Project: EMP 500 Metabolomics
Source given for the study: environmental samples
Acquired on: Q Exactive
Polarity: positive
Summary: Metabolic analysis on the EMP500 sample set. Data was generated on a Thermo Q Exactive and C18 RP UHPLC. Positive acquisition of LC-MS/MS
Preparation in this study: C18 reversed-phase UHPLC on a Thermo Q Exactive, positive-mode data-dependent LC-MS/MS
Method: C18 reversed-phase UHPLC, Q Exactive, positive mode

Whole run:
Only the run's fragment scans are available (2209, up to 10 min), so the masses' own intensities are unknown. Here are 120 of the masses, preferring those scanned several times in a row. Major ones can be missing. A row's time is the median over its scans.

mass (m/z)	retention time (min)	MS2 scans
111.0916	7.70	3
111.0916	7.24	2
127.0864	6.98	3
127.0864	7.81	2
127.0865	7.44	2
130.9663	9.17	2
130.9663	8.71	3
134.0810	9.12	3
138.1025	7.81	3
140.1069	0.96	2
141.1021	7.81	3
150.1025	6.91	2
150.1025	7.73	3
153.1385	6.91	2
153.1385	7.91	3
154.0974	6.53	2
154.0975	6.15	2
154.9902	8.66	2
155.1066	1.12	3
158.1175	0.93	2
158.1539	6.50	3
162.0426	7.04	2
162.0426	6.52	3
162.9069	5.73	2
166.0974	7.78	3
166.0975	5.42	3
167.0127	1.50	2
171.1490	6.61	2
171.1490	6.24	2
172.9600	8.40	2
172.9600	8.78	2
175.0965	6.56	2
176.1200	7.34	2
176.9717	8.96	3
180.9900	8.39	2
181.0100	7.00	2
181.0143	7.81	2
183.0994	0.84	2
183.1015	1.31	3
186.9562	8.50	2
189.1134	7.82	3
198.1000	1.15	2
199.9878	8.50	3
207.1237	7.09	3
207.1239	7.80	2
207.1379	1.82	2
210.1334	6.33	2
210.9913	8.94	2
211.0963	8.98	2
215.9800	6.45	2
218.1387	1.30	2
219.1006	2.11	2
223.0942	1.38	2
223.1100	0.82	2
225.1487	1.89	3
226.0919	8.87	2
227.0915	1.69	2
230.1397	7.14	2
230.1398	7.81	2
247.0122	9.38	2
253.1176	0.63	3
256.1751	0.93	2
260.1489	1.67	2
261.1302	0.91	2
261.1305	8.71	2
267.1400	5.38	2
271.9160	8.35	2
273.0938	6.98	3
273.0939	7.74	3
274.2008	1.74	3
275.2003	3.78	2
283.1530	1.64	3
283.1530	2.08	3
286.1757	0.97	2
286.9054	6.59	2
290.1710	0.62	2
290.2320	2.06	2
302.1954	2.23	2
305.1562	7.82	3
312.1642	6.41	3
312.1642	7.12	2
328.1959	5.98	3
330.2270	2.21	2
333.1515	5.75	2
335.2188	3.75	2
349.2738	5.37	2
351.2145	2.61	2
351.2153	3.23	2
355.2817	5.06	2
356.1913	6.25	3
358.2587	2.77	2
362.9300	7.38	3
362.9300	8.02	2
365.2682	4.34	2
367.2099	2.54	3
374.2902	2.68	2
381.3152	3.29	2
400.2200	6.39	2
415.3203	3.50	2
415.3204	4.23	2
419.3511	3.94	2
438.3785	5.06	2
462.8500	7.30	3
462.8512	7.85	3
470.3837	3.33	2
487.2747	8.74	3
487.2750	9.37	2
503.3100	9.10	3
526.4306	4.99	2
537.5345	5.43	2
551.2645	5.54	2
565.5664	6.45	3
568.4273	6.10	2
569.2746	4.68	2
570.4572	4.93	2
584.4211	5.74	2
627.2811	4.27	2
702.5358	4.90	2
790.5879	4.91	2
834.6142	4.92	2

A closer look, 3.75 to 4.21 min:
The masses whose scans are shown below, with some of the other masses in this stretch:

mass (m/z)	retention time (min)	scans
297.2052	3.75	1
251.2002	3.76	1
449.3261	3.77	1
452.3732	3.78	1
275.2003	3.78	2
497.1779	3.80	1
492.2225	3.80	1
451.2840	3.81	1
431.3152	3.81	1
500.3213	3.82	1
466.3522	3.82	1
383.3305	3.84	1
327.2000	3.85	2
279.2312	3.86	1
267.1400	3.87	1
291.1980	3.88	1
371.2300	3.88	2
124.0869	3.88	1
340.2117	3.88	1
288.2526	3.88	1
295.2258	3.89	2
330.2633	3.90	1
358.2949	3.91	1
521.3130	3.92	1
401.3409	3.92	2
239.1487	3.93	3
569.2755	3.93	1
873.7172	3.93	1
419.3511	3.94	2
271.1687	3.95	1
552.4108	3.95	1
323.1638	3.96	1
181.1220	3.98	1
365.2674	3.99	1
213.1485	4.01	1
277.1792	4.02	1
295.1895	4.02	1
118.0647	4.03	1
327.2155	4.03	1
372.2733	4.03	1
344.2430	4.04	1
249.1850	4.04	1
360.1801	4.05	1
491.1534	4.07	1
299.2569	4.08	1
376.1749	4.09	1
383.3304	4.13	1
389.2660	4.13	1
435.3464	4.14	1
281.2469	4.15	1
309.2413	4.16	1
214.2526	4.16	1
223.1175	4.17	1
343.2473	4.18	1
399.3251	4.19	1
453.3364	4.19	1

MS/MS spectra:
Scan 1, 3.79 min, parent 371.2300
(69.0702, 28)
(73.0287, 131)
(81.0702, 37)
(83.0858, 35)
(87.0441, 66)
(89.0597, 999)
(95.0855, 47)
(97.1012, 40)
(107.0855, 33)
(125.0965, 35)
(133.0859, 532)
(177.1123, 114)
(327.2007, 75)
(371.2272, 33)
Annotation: [M+H]+ of C16H34O9; probably Octaethylene glycol, OCCOCCOCCOCCOCCOCCOCCOCCO or a near isomer.
Peak formulas, by exact mass: 73.0287: C3H5O2+ | 87.0441: C4H7O2+ | 89.0597: C4H9O2+ | 95.0855: C7H11+ | 133.0859: C6H13O3+ | 177.1123: C8H17O4+ (loss of C8H18O5) | 327.2007: C14H31O8+ (loss of C2H4O) | 371.2272: precursor
Structure candidates for C16H34O9 [M+H]+, most likely first: 45% Octaethylene glycol, OCCOCCOCCOCCOCCOCCOCCOCCO | 55% something else

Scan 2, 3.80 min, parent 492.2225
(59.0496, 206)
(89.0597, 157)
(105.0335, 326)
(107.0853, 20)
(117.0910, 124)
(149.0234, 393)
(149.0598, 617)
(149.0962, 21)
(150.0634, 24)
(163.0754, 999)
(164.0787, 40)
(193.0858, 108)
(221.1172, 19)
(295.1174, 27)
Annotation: C25H34NO9+; most likely C25H30O9 as [M+NH4]+. No structure assigned.
Peak formulas, by exact mass: 59.0496: C3H7O+ | 89.0597: C4H9O2+ | 105.0335: C7H5O+ | 117.0910: C6H13O2+ | 149.0234: C8H5O3+ | 149.0598: C9H9O2+ | 163.0754: C10H11O2+ | 193.0858: C11H13O3+

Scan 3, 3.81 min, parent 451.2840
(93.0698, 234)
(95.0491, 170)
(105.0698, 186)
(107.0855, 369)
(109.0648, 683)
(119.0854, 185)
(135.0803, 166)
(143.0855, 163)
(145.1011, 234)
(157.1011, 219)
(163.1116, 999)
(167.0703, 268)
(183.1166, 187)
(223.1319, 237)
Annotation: Tentative composition C29H39O4+.
Peak formulas, by exact mass: 93.0698: C7H9+ | 95.0491: C6H7O+ | 105.0698: C8H9+ | 107.0855: C8H11+ | 109.0648: C7H9O+ | 119.0854: C9H11+ | 135.0803: C9H11O+ | 143.0855: C11H11+ | 145.1011: C11H13+ | 157.1011: C12H13+ | 163.1116: C11H15O+ | 167.0703: C9H11O3+ | 183.1166: C14H15+ | 223.1319: C13H19O3+

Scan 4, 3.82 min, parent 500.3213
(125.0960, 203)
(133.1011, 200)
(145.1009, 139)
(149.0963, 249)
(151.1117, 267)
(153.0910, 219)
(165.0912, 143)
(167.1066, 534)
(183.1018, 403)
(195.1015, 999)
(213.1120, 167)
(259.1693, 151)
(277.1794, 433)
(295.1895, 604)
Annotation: C26H46NO8+; most likely C26H42O8 as [M+NH4]+. No structure assigned.
Peak formulas, by exact mass: 125.0960: C8H13O+ | 133.1011: C10H13+ | 145.1009: C11H13+ | 149.0963: C10H13O+ | 151.1117: C10H15O+ | 153.0910: C9H13O2+ | 165.0912: C10H13O2+ | 167.1066: C10H15O2+ | 183.1018: C10H15O3+ | 195.1015: C11H15O3+ | 213.1120: C11H17O4+ | 259.1693: C17H23O2+ | 277.1794: C17H25O3+ | 295.1895: C17H27O4+

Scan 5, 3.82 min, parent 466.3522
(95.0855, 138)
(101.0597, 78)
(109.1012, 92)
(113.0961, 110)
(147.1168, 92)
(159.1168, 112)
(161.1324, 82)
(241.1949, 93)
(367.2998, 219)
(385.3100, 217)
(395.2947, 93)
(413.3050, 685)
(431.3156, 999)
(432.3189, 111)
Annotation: Composition C27H48NO5+; not identified further. Likely class: Steroids and steroid derivatives.
Peak formulas, by exact mass: 95.0855: C7H11+ | 101.0597: C5H9O2+ | 109.1012: C8H13+ | 113.0961: C7H13O+ | 147.1168: C11H15+ | 159.1168: C12H15+ | 161.1324: C12H17+ | 241.1949: C18H25+ | 367.2998: C26H39O+ | 385.3100: C26H41O2+ | 395.2947: C27H39O2+ | 413.3050: C27H41O3+ (loss of 2 H2O + NH3) | 431.3156: C27H43O4+ (loss of H2O + NH3)

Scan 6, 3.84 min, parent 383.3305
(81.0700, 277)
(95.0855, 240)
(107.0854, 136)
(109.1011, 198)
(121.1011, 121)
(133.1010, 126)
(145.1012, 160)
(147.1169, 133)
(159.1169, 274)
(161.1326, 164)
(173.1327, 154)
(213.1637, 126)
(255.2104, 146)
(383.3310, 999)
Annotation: Composition C27H43O+; not identified further. Likely class: Steroids and steroid derivatives.
Peak formulas, by exact mass: 81.0700: C6H9+ | 95.0855: C7H11+ | 107.0854: C8H11+ | 109.1011: C8H13+ | 121.1011: C9H13+ | 133.1010: C10H13+ | 145.1012: C11H13+ | 147.1169: C11H15+ | 159.1169: C12H15+ | 161.1326: C12H17+ | 173.1327: C13H17+ | 213.1637: C16H21+ (loss of C11H22O) | 255.2104: C19H27+ (loss of C8H16O) | 383.3310: precursor

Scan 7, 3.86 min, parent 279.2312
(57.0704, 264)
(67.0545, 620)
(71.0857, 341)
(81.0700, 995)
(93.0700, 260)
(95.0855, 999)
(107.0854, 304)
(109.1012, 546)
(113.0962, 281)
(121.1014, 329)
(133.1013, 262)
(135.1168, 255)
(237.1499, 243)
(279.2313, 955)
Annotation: Composition C18H31O2+; not identified further. Likely class: Fatty Acyls.
Peak formulas, by exact mass: 57.0704: C4H9+ | 67.0545: C5H7+ | 71.0857: C5H11+ | 81.0700: C6H9+ (loss of C12H22O2) | 93.0700: C7H9+ (loss of C11H22O2) | 95.0855: C7H11+ (loss of C11H20O2) | 107.0854: C8H11+ (loss of C10H20O2) | 109.1012: C8H13+ (loss of C10H18O2) | 113.0962: C7H13O+ (loss of C11H18O) | 121.1014: C9H13+ (loss of C9H18O2) | 133.1013: C10H13+ (loss of C8H18O2) | 135.1168: C10H15+ (loss of C8H16O2) | 279.2313: precursor

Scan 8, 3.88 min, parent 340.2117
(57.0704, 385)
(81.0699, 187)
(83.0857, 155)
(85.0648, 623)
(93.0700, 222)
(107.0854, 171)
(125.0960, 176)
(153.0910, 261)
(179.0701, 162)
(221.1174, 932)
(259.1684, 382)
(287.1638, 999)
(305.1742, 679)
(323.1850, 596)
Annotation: C18H30NO5+; most likely C18H26O5 as [M+NH4]+. No structure assigned.
Peak formulas, by exact mass: 57.0704: C4H9+ | 81.0699: C6H9+ | 83.0857: C6H11+ | 85.0648: C5H9O+ | 93.0700: C7H9+ | 107.0854: C8H11+ | 125.0960: C8H13O+ | 153.0910: C9H13O2+ (loss of C9H17NO3) | 179.0701: C10H11O3+ (loss of C8H19NO2) | 221.1174: C13H17O3+ (loss of C5H13NO2) | 259.1684: C17H23O2+ | 287.1638: C18H23O3+ (loss of 2 H2O + NH3) | 305.1742: C18H25O4+ (loss of H2O + NH3) | 323.1850: C18H27O5+ (loss of NH3)

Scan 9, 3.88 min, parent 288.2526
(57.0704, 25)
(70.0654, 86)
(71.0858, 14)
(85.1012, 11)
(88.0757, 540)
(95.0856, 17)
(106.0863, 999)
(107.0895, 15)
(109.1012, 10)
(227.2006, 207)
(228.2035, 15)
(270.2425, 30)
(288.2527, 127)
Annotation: Putatively Lauryl diethanolamide (C16H33NO3, [M+H]+): CCCCCCCCCCCC(=O)N(CCO)CCO Chain, branch and double-bond positions are not determined.
Peak formulas, by exact mass: 57.0704: C4H9+ | 70.0654: C4H8N+ | 71.0858: C5H11+ | 85.1012: C6H13+ | 88.0757: C4H10NO+ | 95.0856: C7H11+ | 106.0863: C4H12NO2+ (loss of C12H22O) | 109.1012: C8H13+ | 227.2006: C14H27O2+ (loss of C2H7NO) | 270.2425: C16H32NO2+ (loss of H2O) | 288.2527: precursor

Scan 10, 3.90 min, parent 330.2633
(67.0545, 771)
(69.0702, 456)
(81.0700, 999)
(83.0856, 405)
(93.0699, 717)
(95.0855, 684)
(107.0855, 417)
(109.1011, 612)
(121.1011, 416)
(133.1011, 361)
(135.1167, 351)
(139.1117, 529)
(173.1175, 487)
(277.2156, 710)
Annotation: Composition C18H36NO4+; not identified further.
Peak formulas, by exact mass: 67.0545: C5H7+ | 69.0702: C5H9+ | 81.0700: C6H9+ | 83.0856: C6H11+ | 93.0699: C7H9+ | 95.0855: C7H11+ | 107.0855: C8H11+ | 109.1011: C8H13+ | 121.1011: C9H13+ | 133.1011: C10H13+ | 135.1167: C10H15+ | 139.1117: C9H15O+ (loss of C9H21NO3) | 173.1175: C9H17O3+ (loss of C9H19NO) | 277.2156: C18H29O2+ (loss of 2 H2O + NH3)

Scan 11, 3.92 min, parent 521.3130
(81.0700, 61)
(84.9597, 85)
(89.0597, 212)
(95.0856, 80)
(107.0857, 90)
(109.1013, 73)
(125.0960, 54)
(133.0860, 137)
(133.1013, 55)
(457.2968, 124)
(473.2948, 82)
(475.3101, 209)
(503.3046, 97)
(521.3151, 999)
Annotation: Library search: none. No confident formula. Precursor loses H2O to 503.3046, CH2O2 + H2O to 457.2968. Low-mass fragments fit 133.1013 C10H13+, 133.0860 C6H13O3+, 109.1013 C8H13+, 107.0857 C8H11+, 95.0856 C7H11+, 89.0597 C4H9O2+, 81.0700 C6H9+.

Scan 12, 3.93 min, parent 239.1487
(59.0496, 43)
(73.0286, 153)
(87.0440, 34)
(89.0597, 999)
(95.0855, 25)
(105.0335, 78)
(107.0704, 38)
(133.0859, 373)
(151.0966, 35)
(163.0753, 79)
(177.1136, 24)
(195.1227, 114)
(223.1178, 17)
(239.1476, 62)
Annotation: [M+H]+ of C10H22O6; probably pentaethylene glycol, OCCOCCOCCOCCOCCO or a near isomer. Likely class: Organooxygen compounds.
Peak formulas, by exact mass: 59.0496: C3H7O+ (loss of C7H16O5) | 73.0286: C3H5O2+ | 89.0597: C4H9O2+ (loss of C6H14O4) | 105.0335: C7H5O+ | 133.0859: C6H13O3+ (loss of C4H10O3) | 195.1227: C8H19O5+ (loss of C2H4O) | 239.1476: precursor
Structure candidates for C10H22O6 [M+H]+, most likely first: 43% pentaethylene glycol, OCCOCCOCCOCCOCCO | 57% something else

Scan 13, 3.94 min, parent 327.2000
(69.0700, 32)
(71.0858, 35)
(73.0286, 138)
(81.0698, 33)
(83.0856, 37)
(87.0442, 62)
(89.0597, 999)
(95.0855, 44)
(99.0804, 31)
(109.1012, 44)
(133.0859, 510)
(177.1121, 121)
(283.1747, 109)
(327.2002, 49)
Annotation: [M+H]+ of C14H30O8, probably heptaethylene glycol, OCCOCCOCCOCCOCCOCCOCCO. Likely class: Organooxygen compounds.
Peak formulas, by exact mass: 73.0286: C3H5O2+ | 87.0442: C4H7O2+ | 89.0597: C4H9O2+ (*CCOCCO) | 95.0855: C7H11+ | 109.1012: C8H13+ | 133.0859: C6H13O3+ (*CCOCCOCCO) | 177.1121: C8H17O4+ (*CCOCCOCCOCCO) | 283.1747: C12H27O7+ (loss of C2H4O) | 327.2002: precursor
Structure candidates for C14H30O8 [M+H]+, most likely first: 72% heptaethylene glycol, OCCOCCOCCOCCOCCOCCOCCO | 28% something else

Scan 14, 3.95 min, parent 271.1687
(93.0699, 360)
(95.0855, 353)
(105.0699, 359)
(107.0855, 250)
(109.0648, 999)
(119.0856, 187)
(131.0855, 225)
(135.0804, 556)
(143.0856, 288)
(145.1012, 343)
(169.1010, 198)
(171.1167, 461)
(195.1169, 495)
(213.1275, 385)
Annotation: Composition C18H23O2+; not identified further.
Peak formulas, by exact mass: 93.0699: C7H9+ (loss of C11H14O2) | 95.0855: C7H11+ (loss of C11H12O2) | 105.0699: C8H9+ (loss of C10H14O2) | 107.0855: C8H11+ (loss of C10H12O2) | 109.0648: C7H9O+ (loss of C11H14O) | 119.0856: C9H11+ (loss of C9H12O2) | 131.0855: C10H11+ (loss of C8H12O2) | 135.0804: C9H11O+ (loss of C9H12O) | 143.0856: C11H11+ (loss of C7H12O2) | 145.1012: C11H13+ (loss of C7H10O2) | 169.1010: C13H13+ (loss of C5H10O2) | 171.1167: C13H15+ (loss of C5H8O2) | 195.1169: C15H15+ (loss of C3H8O2) | 213.1275: C15H17O+ (loss of C3H6O)

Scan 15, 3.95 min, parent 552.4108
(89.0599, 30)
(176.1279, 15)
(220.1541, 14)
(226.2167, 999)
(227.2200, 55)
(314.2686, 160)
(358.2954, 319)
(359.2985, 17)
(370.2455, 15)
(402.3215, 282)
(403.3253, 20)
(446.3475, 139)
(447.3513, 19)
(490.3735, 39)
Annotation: Formula C28H57NO9 ([M+H]+), rings plus double bonds: 1. No structure assigned.
Peak formulas, by exact mass: 226.2167: C14H28NO+ | 314.2686: C18H36NO3+ | 358.2954: C20H40NO4+ (loss of C8H18O5) | 402.3215: C22H44NO5+ (loss of C6H14O4) | 446.3475: C24H48NO6+ (loss of C4H10O3)

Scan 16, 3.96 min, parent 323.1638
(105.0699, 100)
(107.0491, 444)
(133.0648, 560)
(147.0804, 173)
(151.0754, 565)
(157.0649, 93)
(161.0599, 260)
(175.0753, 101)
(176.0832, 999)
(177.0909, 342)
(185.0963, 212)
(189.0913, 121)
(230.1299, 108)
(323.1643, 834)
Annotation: Formula only (level 4): ion C21H23O3+; adduct uncertain.
Peak formulas, by exact mass: 105.0699: C8H9+ | 107.0491: C7H7O+ | 133.0648: C9H9O+ (loss of C12H14O2) | 147.0804: C10H11O+ (loss of C11H12O2) | 151.0754: C9H11O2+ (loss of C12H12O) | 157.0649: C11H9O+ (loss of C10H14O2) | 161.0599: C10H9O2+ (loss of C11H14O) | 175.0753: C11H11O2+ (loss of C10H12O) | 176.0832: C11H12O2+• | 177.0909: C11H13O2+ (loss of C10H10O) | 185.0963: C13H13O+ (loss of C8H10O2) | 189.0913: C12H13O2+ (loss of C9H10O) | 230.1299: C15H18O2+• | 323.1643: precursor

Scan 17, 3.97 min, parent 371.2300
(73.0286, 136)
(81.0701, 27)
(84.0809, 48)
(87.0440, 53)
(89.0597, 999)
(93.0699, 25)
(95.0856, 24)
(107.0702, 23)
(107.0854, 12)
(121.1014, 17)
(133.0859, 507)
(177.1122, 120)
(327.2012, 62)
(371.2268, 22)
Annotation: [M+H]+ of C16H34O9; probably Octaethylene glycol, OCCOCCOCCOCCOCCOCCOCCOCCO or a near isomer.
Peak formulas, by exact mass: 73.0286: C3H5O2+ | 87.0440: C4H7O2+ | 89.0597: C4H9O2+ | 133.0859: C6H13O3+ | 177.1122: C8H17O4+ (loss of C8H18O5) | 327.2012: C14H31O8+ (loss of C2H4O) | 371.2268: precursor
Structure candidates for C16H34O9 [M+H]+, most likely first: 46% Octaethylene glycol, OCCOCCOCCOCCOCCOCCOCCOCCO | 54% something else

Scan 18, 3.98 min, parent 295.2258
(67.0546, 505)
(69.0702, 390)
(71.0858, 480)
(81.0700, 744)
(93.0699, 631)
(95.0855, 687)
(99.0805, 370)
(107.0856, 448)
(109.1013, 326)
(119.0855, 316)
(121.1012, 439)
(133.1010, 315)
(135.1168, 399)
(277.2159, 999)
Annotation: Composition C18H31O3+; not identified further.
Peak formulas, by exact mass: 67.0546: C5H7+ | 69.0702: C5H9+ | 71.0858: C5H11+ | 81.0700: C6H9+ | 93.0699: C7H9+ | 95.0855: C7H11+ | 99.0805: C6H11O+ (loss of C12H20O2) | 107.0856: C8H11+ (loss of C10H20O3) | 109.1013: C8H13+ (loss of C10H18O3) | 119.0855: C9H11+ (loss of C9H20O3) | 121.1012: C9H13+ (loss of C9H18O3) | 133.1010: C10H13+ (loss of C8H18O3) | 135.1168: C10H15+ (loss of C8H16O3) | 277.2159: C18H29O2+ (loss of H2O)

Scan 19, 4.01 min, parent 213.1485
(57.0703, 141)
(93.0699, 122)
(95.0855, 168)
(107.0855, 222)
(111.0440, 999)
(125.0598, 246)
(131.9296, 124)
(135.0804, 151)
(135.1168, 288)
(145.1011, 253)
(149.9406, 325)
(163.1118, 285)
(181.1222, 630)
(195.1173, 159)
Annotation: C12H21O3+; most likely C12H20O3 as [M+H]+. No structure assigned.
Peak formulas, by exact mass: 57.0703: C4H9+ (loss of C8H12O3) | 93.0699: C7H9+ (loss of C5H12O3) | 95.0855: C7H11+ (loss of C5H10O3) | 107.0855: C8H11+ (loss of C4H10O3) | 111.0440: C6H7O2+ (loss of C6H14O) | 125.0598: C7H9O2+ (loss of C5H12O) | 135.0804: C9H11O+ | 135.1168: C10H15+ (loss of C2H6O3) | 145.1011: C11H13+ | 163.1118: C11H15O+ | 181.1222: C11H17O2+ (loss of CH4O)
Structure candidates for C12H20O3 [M+H]+, most likely first: 6% 3-hexylidene-4-methoxy-5-methyloxolan-2-one, CCCCCC=C1C(=O)OC(C)C1OC | 4% 3-hexan-2-yl-4-(methoxymethyl)-2H-furan-5-one, CCCCC(C)C1=C(COC)C(=O)OC1 | 4% 5-methoxy-3,4-dimethyl-5-pentylfuran-2-one, CCCCCC1(OC)OC(=O)C(C)=C1C | 86% something else

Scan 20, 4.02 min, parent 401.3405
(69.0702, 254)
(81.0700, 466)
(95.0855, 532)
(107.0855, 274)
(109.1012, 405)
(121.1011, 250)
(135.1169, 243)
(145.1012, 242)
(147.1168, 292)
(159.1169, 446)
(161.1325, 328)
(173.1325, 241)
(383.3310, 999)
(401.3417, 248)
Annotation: Composition C27H45O2+; not identified further. Likely class: Steroids and steroid derivatives.
Peak formulas, by exact mass: 69.0702: C5H9+ | 81.0700: C6H9+ | 95.0855: C7H11+ | 107.0855: C8H11+ | 109.1012: C8H13+ | 121.1011: C9H13+ | 135.1169: C10H15+ | 145.1012: C11H13+ | 147.1168: C11H15+ | 159.1169: C12H15+ | 161.1325: C12H17+ | 173.1325: C13H17+ | 383.3310: C27H43O+ (loss of H2O) | 401.3417: precursor

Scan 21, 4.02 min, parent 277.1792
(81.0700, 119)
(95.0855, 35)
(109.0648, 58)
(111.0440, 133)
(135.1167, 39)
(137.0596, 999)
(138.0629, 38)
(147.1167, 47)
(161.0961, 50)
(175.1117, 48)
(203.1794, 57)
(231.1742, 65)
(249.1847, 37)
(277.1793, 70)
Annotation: Composition C17H25O3+; not identified further.
Peak formulas, by exact mass: 81.0700: C6H9+ (loss of C11H16O3) | 109.0648: C7H9O+ (loss of C10H16O2) | 111.0440: C6H7O2+ (loss of C11H18O) | 137.0596: C8H9O2+ (loss of C9H16O) | 147.1167: C11H15+ (loss of C6H10O3) | 161.0961: C11H13O+ (loss of C6H12O2) | 175.1117: C12H15O+ (loss of C5H10O2) | 203.1794: C15H23+ (loss of C2H2O3) | 231.1742: C16H23O+ (loss of CH2O2) | 277.1793: precursor

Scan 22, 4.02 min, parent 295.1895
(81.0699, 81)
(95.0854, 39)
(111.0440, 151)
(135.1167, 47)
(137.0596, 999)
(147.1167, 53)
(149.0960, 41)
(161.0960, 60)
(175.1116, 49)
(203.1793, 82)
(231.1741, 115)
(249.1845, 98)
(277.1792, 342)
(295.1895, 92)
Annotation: Composition C17H27O4+; not identified further.
Peak formulas, by exact mass: 81.0699: C6H9+ | 111.0440: C6H7O2+ (loss of C11H20O2) | 135.1167: C10H15+ (loss of C7H12O4) | 137.0596: C8H9O2+ (loss of C9H18O2) | 147.1167: C11H15+ (loss of C6H12O4) | 149.0960: C10H13O+ (loss of C7H14O3) | 161.0960: C11H13O+ (loss of C6H14O3) | 175.1116: C12H15O+ (loss of C5H12O3) | 203.1793: C15H23+ (loss of C2H4O4) | 231.1741: C16H23O+ (loss of CH2O2 + H2O) | 249.1845: C16H25O2+ (loss of CH2O2) | 277.1792: C17H25O3+ (loss of H2O) | 295.1895: precursor

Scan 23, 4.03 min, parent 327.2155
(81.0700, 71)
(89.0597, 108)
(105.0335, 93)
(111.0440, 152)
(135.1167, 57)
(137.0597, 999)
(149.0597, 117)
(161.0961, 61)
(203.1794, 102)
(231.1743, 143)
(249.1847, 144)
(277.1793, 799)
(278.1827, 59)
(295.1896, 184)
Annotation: C18H31O5+; most likely C18H30O5 as [M+H]+. No structure assigned.
Peak formulas, by exact mass: 81.0700: C6H9+ | 105.0335: C7H5O+ | 111.0440: C6H7O2+ | 135.1167: C10H15+ (loss of C8H16O5) | 137.0597: C8H9O2+ (loss of C10H22O3) | 149.0597: C9H9O2+ | 161.0961: C11H13O+ | 203.1794: C15H23+ (loss of C3H8O5) | 231.1743: C16H23O+ | 249.1847: C16H25O2+ (loss of C2H6O3) | 277.1793: C17H25O3+ | 295.1896: C17H27O4+ (loss of CH4O)
Structure candidates for C18H30O5 [M+H]+, most likely first: 41% 11-(2-methoxy-3,4-dimethyl-5-oxofuran-2-yl)undecanoic acid, COC1(CCCCCCCCCCC(=O)O)OC(=O)C(C)=C1C | 11% COC(=O)CCCCCCCCCCC1(O)OC(=O)C(C)=C1C | 48% something else

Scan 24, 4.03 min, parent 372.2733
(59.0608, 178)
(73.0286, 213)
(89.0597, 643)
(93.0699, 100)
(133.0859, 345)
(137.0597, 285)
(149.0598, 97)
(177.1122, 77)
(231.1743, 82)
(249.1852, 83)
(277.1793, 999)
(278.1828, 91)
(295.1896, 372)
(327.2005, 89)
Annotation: C20H38NO5+; most likely C20H34O5 as [M+NH4]+. No structure assigned.
Peak formulas, by exact mass: 73.0286: C3H5O2+ | 93.0699: C7H9+ | 137.0597: C8H9O2+ | 149.0598: C9H9O2+ | 277.1793: C17H25O3+ | 295.1896: C17H27O4+

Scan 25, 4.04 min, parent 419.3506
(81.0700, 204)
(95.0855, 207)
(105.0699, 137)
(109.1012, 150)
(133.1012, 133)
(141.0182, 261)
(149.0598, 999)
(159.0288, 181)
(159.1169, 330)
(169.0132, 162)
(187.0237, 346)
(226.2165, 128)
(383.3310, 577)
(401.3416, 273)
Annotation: C27H47O3+; most likely C27H46O3 as [M+H]+. No structure assigned. Likely class: Steroids and steroid derivatives.
Peak formulas, by exact mass: 81.0700: C6H9+ | 95.0855: C7H11+ | 105.0699: C8H9+ | 109.1012: C8H13+ | 133.1012: C10H13+ | 149.0598: C9H9O2+ | 159.1169: C12H15+ | 383.3310: C27H43O+ (loss of 2 H2O) | 401.3416: C27H45O2+ (loss of H2O)
Structure candidates for C27H46O3 [M+H]+, most likely first: 40% cholest-5-ene-3beta,7alpha,26-triol, CC(CO)CCCC(C)C1CCC2C3C(O)C=C4CC(O)CCC4(C)C3CCC12C | 5% 7alpha,25-dihydroxycholesterol, CC(CCCC(C)(C)O)C1CCC2C3C(O)C=C4CC(O)CCC4(C)C3CCC12C | 4% cholestan-6-oxo-3,5-diol (LMST01010126), CC(C)CCCC(C)C1CCC2C3CC(=O)C4(O)CC(O)CCC4(C)C3CCC12C | 4% 4beta,26-dihydroxycholesterol, CC(CO)CCCC(C)C1CCC2C3CC=C4C(O)C(O)CCC4(C)C3CCC12C | 4% CC(O)(CCCCCCO)C1CCC2C3CC=C4CC(O)CCC4(C)C3CCC21C | 43% something else

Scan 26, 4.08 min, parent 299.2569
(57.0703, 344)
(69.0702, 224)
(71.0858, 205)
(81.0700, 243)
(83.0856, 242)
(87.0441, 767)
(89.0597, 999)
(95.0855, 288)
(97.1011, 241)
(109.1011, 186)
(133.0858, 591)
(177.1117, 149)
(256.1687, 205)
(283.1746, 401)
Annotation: Composition C18H35O3+; not identified further.
Peak formulas, by exact mass: 57.0703: C4H9+ | 69.0702: C5H9+ | 71.0858: C5H11+ | 81.0700: C6H9+ | 83.0856: C6H11+ | 87.0441: C4H7O2+ | 95.0855: C7H11+ | 97.1011: C7H13+ | 109.1011: C8H13+ (loss of C10H22O3)

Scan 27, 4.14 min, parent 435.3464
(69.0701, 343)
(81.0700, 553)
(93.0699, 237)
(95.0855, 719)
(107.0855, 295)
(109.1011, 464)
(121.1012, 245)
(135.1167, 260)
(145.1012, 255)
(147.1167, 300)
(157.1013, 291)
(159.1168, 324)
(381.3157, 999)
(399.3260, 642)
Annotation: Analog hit: cholestan-6-oxo-3,5-diol (LMST01010126) | CC(C)CCCC(C)C1CCC2C3CC(=O)C4(O)CC(O)CCC4(C)C3CCC12C | [M+H]+ | delta +15.9949 | +O. Formula C27H46O4, [M+H]+. Suggests an extra oxygen (hydroxylated or oxidized form). The scaffold is a hypothesis.
Peak formulas, by exact mass: 69.0701: C5H9+ | 81.0700: C6H9+ | 93.0699: C7H9+ | 95.0855: C7H11+ | 107.0855: C8H11+ | 109.1011: C8H13+ | 121.1012: C9H13+ | 135.1167: C10H15+ | 145.1012: C11H13+ | 147.1167: C11H15+ | 157.1013: C12H13+ | 159.1168: C12H15+ | 381.3157: C27H41O+ (loss of 3 H2O) | 399.3260: C27H43O2+ (loss of 2 H2O)

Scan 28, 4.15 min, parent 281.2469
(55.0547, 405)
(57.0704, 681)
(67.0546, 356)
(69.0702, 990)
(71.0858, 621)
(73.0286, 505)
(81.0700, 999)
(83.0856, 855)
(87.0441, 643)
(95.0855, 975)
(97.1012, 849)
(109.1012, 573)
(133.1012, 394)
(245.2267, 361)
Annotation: Composition C18H33O2+; not identified further. Likely class: Fatty Acyls.
Peak formulas, by exact mass: 55.0547: C4H7+ | 57.0704: C4H9+ | 67.0546: C5H7+ | 69.0702: C5H9+ | 71.0858: C5H11+ | 73.0286: C3H5O2+ | 81.0700: C6H9+ | 83.0856: C6H11+ (loss of C12H22O2) | 87.0441: C4H7O2+ (loss of C14H26) | 95.0855: C7H11+ (loss of C11H22O2) | 97.1012: C7H13+ (loss of C11H20O2) | 109.1012: C8H13+ (loss of C10H20O2) | 133.1012: C10H13+ | 245.2267: C18H29+ (loss of 2 H2O)

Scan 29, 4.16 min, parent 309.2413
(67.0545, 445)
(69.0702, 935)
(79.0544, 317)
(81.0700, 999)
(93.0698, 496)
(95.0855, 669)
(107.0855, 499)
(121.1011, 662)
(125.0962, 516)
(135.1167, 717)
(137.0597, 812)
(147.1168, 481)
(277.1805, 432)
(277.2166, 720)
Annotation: Tentatively the lipid FA 18:3;O methyl ester (C19H32O3, [M+H]+).
Peak formulas, by exact mass: 67.0545: C5H7+ | 69.0702: C5H9+ | 79.0544: C6H7+ | 81.0700: C6H9+ | 93.0698: C7H9+ | 95.0855: C7H11+ | 107.0855: C8H11+ | 121.1011: C9H13+ (loss of C10H20O3) | 125.0962: C8H13O+ (loss of C11H20O2) | 135.1167: C10H15+ (loss of C9H18O3) | 137.0597: C8H9O2+ (loss of C11H24O) | 147.1168: C11H15+ (loss of C8H18O3) | 277.2166: C18H29O2+ (loss of CH4O)

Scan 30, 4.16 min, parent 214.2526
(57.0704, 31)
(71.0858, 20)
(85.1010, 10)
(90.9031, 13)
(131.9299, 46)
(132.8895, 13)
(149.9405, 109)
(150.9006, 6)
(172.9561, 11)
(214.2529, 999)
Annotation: Tentative composition C14H32N+.

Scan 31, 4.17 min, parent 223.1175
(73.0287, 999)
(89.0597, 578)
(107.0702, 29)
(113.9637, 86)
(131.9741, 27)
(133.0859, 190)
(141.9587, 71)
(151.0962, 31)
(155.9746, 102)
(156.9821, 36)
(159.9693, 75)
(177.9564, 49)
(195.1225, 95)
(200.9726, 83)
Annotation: Tentatively 2-[2-[2-(2-hydroxyethoxy)ethoxy]ethoxy]ethyl formate, O=COCCOCCOCCOCCO (C9H18O6, [M+H]+). Likely class: Carboxylic acids and derivatives.
Peak formulas, by exact mass: 73.0287: C3H5O2+ (loss of C6H14O4) | 89.0597: C4H9O2+ (loss of C5H10O4) | 133.0859: C6H13O3+ (loss of C3H6O3) | 195.1225: C8H19O5+ (loss of CO)
Structure candidates for C9H18O6 [M+H]+, most likely first: 50% 2-[2-[2-(2-hydroxyethoxy)ethoxy]ethoxy]ethyl formate, O=COCCOCCOCCOCCO | 50% something else

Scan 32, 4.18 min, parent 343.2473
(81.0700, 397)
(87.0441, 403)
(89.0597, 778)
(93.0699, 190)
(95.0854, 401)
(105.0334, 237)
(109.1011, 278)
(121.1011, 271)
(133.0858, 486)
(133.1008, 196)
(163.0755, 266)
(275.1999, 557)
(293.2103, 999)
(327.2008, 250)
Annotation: C19H35O5+; most likely C19H34O5 as [M+H]+. No structure assigned.
Peak formulas, by exact mass: 81.0700: C6H9+ | 87.0441: C4H7O2+ | 93.0699: C7H9+ | 95.0854: C7H11+ | 105.0334: C7H5O+ | 109.1011: C8H13+ | 121.1011: C9H13+ | 133.1008: C10H13+ | 163.0755: C10H11O2+ | 275.1999: C18H27O2+ | 293.2103: C18H29O3+
Structure candidates for C19H34O5 [M+H]+, most likely first: 9% 13-Hydroxy-9-methoxy-10-oxo-11-octadecenoic acid, CCCCCC(O)C=CC(=O)C(CCCCCCCC(=O)O)OC | 91% something else

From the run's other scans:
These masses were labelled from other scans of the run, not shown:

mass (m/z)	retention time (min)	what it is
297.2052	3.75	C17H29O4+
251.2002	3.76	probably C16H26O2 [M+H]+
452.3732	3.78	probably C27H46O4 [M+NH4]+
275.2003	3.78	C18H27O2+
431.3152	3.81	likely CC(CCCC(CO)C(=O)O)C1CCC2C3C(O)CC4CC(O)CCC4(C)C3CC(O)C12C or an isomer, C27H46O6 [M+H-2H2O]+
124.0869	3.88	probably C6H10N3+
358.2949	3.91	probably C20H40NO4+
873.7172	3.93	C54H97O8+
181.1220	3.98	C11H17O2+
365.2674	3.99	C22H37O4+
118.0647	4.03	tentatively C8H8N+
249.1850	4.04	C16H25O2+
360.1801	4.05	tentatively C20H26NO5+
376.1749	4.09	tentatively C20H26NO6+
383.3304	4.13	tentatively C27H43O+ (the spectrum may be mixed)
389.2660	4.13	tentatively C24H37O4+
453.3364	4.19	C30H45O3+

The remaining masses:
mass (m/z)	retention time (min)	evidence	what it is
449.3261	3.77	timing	probably [M+H-H2O]+ of the molecule that gives 431.3152 (C27H46O6)
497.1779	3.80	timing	probably [M+Na]+ of the molecule that gives 492.2225 (C25H30O9)
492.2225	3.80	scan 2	probably C25H30O9 [M+NH4]+
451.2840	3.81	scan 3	tentatively C29H39O4+
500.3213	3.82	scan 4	probably C26H42O8 [M+NH4]+
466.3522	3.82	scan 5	C27H48NO5+
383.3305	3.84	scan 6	C27H43O+
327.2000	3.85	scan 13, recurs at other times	likely heptaethylene glycol, C14H30O8 [M+H]+, usually a lab contaminant (perhaps background, or a peak's tail)
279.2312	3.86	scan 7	C18H31O2+
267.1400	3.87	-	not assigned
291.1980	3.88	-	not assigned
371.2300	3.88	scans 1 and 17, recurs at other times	likely Octaethylene glycol or an isomer, C16H34O9 [M+H]+, usually a lab contaminant (perhaps background, or a peak's tail)
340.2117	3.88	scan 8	probably C18H26O5 [M+NH4]+
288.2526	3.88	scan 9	putatively Lauryl diethanolamide or an isomer, C16H33NO3 [M+H]+, usually a lab contaminant
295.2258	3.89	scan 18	C18H31O3+
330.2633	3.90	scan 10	C18H36NO4+
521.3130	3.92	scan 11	not assigned
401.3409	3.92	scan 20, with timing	probably [M+H-H2O]+ of the molecule that gives 419.3511 (C27H46O3)
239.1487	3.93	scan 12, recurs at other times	likely pentaethylene glycol or an isomer, C10H22O6 [M+H]+, usually a lab contaminant (perhaps background, or a peak's tail)
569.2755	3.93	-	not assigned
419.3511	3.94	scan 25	probably C27H46O3 [M+H]+
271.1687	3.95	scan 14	C18H23O2+
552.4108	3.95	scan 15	probably C28H57NO9 [M+H]+
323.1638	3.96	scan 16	C21H23O3+
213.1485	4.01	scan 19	probably C12H20O3 [M+H]+
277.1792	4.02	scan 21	C17H25O3+
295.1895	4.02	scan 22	C17H27O4+
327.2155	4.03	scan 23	probably C18H30O5 [M+H]+
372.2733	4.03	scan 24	probably C20H34O5 [M+NH4]+
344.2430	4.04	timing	probably [M+NH4]+ of the molecule that gives 327.2155 (C18H30O5)
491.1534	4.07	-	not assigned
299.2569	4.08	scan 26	C18H35O3+
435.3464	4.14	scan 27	probably C27H46O4 [M+H]+
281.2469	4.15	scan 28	C18H33O2+
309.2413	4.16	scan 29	tentatively FA 18:3;O methyl ester, C19H32O3 [M+H]+
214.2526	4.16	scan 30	tentatively C14H32N+
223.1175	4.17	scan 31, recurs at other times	tentatively 2-[2-[2-(2-hydroxyethoxy)ethoxy]ethoxy]ethyl formate, C9H18O6 [M+H]+, usually a lab contaminant (perhaps background, or a peak's tail)
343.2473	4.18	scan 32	probably C19H34O5 [M+H]+
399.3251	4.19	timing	probably [M+H-2H2O]+ of the molecule that gives 435.3464 (C27H46O4)

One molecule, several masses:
- At 3.80 min, 2 masses probably come from one molecule, C25H30O9: 492.2225 [M+NH4]+ and 497.1779 [M+Na]+.
- At 3.81 min, 2 masses probably come from one molecule, likely CC(CCCC(CO)C(=O)O)C1CCC2C3C(O)CC4CC(O)CCC4(C)C3CC(O)C12C or an isomer (C27H46O6): 431.3152 [M+H-2H2O]+ and 449.3261 [M+H-H2O]+.
- At 3.94 min, 2 masses probably come from one molecule, C27H46O3: 419.3511 [M+H]+ and 401.3409 [M+H-H2O]+.
- At 4.03 min, 2 masses probably come from one molecule, C18H30O5: 327.2155 [M+H]+ and 344.2430 [M+NH4]+.
- At 4.14 min, 2 masses probably come from one molecule, C27H46O4: 435.3464 [M+H]+ and 399.3251 [M+H-2H2O]+.